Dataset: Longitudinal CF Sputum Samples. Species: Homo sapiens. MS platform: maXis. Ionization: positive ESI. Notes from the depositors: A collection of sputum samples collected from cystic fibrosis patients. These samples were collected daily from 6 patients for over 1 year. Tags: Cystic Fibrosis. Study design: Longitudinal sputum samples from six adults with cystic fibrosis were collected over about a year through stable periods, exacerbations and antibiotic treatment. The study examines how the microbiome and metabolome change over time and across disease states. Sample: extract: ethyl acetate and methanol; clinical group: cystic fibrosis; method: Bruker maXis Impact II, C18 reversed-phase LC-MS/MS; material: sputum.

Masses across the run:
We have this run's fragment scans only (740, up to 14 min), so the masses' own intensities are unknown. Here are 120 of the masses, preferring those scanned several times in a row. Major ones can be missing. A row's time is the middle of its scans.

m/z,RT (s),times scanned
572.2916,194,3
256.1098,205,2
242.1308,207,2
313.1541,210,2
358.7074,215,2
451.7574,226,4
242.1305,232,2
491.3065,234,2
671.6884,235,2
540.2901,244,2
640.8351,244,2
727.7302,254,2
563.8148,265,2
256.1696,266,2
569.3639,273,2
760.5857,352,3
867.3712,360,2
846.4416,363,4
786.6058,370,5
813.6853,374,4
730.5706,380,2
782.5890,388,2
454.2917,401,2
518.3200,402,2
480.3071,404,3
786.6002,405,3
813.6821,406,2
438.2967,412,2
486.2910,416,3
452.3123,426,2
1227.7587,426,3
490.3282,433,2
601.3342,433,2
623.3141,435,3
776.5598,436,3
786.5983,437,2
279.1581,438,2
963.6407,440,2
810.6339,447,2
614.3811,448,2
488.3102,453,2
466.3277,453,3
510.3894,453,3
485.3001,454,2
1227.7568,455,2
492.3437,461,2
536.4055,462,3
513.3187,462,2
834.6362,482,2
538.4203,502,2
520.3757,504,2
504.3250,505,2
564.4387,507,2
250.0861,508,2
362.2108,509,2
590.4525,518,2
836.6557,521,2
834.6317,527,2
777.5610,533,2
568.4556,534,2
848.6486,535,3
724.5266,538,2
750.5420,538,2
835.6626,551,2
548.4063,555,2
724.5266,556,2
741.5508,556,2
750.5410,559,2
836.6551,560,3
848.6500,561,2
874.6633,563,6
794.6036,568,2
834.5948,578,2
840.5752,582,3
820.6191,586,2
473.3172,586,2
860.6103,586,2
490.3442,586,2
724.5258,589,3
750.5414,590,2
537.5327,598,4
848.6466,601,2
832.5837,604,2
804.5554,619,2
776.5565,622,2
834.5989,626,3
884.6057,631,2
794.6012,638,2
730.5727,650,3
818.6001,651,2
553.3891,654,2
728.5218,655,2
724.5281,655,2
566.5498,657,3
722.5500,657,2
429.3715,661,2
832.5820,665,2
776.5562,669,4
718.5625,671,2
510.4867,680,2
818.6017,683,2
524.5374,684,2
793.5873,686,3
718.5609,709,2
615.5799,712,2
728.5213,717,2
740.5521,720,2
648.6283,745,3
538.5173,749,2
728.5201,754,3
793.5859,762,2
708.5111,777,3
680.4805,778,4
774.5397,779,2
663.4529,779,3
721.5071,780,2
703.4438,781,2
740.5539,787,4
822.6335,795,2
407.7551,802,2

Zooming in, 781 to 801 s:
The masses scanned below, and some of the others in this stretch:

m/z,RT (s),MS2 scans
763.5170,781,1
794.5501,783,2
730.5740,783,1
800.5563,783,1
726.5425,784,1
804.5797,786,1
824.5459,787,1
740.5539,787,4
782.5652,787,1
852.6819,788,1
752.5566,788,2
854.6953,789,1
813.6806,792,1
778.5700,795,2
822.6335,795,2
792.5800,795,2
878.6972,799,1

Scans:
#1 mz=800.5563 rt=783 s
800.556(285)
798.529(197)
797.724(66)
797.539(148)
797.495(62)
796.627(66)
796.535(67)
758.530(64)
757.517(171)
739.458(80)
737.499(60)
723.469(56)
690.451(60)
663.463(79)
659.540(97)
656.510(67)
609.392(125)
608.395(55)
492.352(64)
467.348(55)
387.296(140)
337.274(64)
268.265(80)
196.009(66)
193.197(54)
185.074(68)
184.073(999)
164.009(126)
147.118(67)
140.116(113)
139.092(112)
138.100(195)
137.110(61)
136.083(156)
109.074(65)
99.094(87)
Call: Best ion formula, uncertain: C47H79NO7P+. A better scan would help confirm this.
Fragment ions:
  147.118: C11H15+
  193.197: C14H25+
  268.265: C17H34NO+
  337.274: C21H37O3+
  609.392: C34H58O7P+
  690.451: C39H65NO7P+
  737.499: C45H70O6P+
  757.517: C45H74O7P+ (loss of C2H5N)
  800.556: precursor

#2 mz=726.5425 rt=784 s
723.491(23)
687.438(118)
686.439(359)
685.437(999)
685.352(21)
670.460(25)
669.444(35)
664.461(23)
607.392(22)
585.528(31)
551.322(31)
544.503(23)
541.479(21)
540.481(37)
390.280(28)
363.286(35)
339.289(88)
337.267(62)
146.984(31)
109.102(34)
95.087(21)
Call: Ion formula C41H77NO7P+; adduct and structure open. A better scan would help confirm this. Some main peaks are unassigned, so the spectrum may be mixed.

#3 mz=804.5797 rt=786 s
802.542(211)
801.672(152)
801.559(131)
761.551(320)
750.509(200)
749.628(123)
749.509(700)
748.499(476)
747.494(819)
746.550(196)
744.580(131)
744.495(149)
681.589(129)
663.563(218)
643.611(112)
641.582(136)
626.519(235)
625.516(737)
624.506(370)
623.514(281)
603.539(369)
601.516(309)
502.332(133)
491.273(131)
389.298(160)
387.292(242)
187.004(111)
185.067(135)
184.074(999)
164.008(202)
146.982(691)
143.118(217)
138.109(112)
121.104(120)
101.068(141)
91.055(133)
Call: Best ion formula, uncertain: C47H83NO7P+. A better scan would help confirm this.

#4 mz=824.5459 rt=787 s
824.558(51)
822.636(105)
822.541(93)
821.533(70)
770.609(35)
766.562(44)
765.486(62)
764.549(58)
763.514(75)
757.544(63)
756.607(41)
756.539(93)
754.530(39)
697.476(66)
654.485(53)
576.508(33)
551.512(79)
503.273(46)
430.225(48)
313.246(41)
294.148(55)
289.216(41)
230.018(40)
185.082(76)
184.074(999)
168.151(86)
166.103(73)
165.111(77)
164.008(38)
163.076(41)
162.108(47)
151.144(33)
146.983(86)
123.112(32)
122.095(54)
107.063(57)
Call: Best ion formula, uncertain: C45H79NO10P+.
Fragment ions:
  163.076: C10H11O2+
  165.111: C7H17O4+
  185.082: C9H13O4+
  289.216: C19H29O2+
  757.544: C42H78O9P+ (loss of C3HNO)

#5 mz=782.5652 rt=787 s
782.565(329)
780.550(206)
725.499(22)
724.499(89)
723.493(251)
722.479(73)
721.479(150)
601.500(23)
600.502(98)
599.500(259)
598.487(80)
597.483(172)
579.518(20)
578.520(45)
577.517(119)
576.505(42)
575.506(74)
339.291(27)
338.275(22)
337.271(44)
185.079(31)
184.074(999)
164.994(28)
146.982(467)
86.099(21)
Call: Best ion formula, uncertain: C42H82NNaO8P+.
Fragment ions:
  146.982: C2H5NaO4P+
  723.493: C39H73NaO8P+ (loss of C3H9N)
  782.565: precursor

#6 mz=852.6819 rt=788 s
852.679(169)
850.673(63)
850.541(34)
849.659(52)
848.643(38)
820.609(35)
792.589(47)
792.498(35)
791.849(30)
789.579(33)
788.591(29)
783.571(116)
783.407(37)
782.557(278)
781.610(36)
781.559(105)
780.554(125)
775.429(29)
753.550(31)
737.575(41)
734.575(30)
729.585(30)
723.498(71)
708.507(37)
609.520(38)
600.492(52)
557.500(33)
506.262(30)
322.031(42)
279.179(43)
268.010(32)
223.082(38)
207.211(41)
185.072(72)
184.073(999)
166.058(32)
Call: Lipid: PC O-42:4 (C50H94NO7P, [M+H]+).
Fragment ions:
  207.211: C15H27+
  852.679: precursor

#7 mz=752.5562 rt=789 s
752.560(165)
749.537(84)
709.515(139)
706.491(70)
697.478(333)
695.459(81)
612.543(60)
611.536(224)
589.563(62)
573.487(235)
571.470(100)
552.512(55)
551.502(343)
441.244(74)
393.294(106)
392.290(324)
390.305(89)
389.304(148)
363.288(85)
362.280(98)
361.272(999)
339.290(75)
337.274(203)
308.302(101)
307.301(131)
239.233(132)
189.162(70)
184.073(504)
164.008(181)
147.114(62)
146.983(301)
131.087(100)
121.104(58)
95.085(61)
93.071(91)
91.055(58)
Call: Ion formula C43H79NO7P+; adduct and structure open. Likely class: Glycerophospholipids.
Fragment ions:
  91.055: C7H7+
  93.071: C7H9+
  95.085: C7H11+
  131.087: C10H11+
  307.301: C21H39O+
  337.274: C21H37O3+
  339.290: C21H39O3+
  361.272: C23H37O3+
  362.280: C19H41NO3P+
  363.288: C23H39O3+
  389.304: C25H41O3+
  390.305: C24H40NO3+
  392.290: C20H43NO4P+
  441.244: C23H38O6P+
  552.512: C38H66NO+
  589.563: C39H73O3+
  709.515: C41H74O7P+ (loss of C2H5N)
  752.560: precursor

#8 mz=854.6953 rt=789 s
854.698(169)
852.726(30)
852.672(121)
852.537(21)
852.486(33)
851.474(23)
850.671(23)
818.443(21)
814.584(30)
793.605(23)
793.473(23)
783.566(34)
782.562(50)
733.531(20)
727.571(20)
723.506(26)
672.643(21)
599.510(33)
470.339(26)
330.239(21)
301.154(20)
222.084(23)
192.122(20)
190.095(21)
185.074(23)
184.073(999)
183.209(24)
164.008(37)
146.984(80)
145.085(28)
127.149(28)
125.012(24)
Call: Tentatively the lipid PC O-42:3 (C50H96NO7P, [M+H]+).
Fragment ions:
  146.984: C4H4O4P+
  854.698: precursor

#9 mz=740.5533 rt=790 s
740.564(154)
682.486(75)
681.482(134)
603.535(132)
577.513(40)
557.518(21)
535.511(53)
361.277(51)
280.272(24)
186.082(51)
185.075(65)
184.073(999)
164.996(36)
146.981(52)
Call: Probably PC O-34:4, C42H78NO7P, as [M+H]+.
Fragment ions:
  361.277: C23H37O3+
  535.511: C35H67O3+
  681.482: C39H70O7P+ (loss of C3H9N)
  682.486: C38H69NO7P+ (loss of C4H10)
  740.564: precursor

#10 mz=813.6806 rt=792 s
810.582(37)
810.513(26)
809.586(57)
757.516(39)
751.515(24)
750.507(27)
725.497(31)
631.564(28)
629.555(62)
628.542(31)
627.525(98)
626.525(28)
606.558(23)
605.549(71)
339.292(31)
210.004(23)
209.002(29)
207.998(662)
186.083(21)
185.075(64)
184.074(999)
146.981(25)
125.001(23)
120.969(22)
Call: Likely formula C47H93N2O6P ([M+H]+, ion C47H94N2O6P+).
Fragment ions:
  627.525: C36H72N2O4P+

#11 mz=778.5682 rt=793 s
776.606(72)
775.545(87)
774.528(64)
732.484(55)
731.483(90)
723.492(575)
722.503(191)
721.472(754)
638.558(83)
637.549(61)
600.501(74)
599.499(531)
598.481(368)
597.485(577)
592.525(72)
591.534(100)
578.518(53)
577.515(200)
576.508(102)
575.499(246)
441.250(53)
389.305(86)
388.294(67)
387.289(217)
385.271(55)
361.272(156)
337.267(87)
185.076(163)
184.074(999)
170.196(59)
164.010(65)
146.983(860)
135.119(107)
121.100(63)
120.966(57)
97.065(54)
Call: Best ion formula, uncertain: C45H81NO7P+. A better scan would help confirm this.
Fragment ions:
  97.065: C6H9O+
  121.100: C9H13+
  135.119: C10H15+
  164.010: C4H7NO4P+
  361.272: C23H37O3+
  387.289: C25H39O3+
  389.305: C25H41O3+
  576.508: C33H71NO4P+

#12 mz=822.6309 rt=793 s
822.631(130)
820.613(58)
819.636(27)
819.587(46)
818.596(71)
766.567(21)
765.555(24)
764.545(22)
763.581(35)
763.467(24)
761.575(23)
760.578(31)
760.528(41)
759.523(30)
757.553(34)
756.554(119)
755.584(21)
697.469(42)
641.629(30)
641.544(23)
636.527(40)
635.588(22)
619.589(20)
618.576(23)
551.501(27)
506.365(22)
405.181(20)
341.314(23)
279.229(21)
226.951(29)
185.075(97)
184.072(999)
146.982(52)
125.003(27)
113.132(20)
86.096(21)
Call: Likely formula C48H88NO7P ([M+H]+, ion C48H89NO7P+). Likely class: Glycerophospholipids.

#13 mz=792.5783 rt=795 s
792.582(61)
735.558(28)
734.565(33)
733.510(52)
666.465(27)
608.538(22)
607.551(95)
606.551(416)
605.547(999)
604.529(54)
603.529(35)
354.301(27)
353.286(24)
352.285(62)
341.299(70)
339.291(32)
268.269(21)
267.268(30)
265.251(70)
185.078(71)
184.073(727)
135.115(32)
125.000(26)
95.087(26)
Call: Best ion formula, uncertain: C42H83NO10P+. A better scan would help confirm this.
Fragment ions:
  265.251: C18H33O+
  352.285: C21H38NO3+
  604.529: C38H70NO4+
  733.510: C39H74O10P+ (loss of C3H9N)
  792.582: precursor

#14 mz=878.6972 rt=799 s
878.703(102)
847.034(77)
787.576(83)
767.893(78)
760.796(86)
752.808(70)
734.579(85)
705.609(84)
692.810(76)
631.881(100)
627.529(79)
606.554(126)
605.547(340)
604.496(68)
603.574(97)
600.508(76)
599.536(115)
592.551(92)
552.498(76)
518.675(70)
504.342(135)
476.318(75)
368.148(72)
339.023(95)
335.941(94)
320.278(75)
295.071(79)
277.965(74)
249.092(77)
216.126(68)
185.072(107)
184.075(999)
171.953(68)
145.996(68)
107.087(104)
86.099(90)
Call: ether phosphatidylcholine; PC O-44:5; C52H96NO7P; [M+H]+.
Fragment ions:
  107.087: C8H11+
  216.126: C10H18NO4+
  320.278: C17H38NO4+
  504.342: C26H51NO6P+
  600.508: C35H71NO4P+
  603.574: C40H75O3+
  878.703: precursor

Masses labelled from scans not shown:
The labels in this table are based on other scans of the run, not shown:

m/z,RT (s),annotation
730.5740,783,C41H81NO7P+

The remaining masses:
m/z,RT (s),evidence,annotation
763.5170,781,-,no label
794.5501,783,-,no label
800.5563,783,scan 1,tentatively C47H79NO7P+
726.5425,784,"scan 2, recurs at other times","probably C41H77NO7P+ (the spectrum may be mixed) (perhaps background, or a peak's tail)"
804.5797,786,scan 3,tentatively C47H83NO7P+
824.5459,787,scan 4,tentatively C45H79NO10P+
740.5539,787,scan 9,"likely PC O-34:4, C42H78NO7P [M+H]+"
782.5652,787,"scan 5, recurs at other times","tentatively C42H82NNaO8P+ (perhaps background, or a peak's tail)"
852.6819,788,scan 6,"PC O-42:4, C50H94NO7P [M+H]+"
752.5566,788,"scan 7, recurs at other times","C43H79NO7P+ (perhaps background, or a peak's tail)"
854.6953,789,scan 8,"tentatively PC O-42:3, C50H96NO7P [M+H]+"
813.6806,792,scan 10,probably C47H93N2O6P [M+H]+
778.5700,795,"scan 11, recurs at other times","tentatively C45H81NO7P+ (perhaps background, or a peak's tail)"
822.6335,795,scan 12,probably C48H88NO7P [M+H]+
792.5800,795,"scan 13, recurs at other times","tentatively C42H83NO10P+ (perhaps background, or a peak's tail)"
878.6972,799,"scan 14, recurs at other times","PC O-44:5, C52H96NO7P [M+H]+ (perhaps background, or a peak's tail)"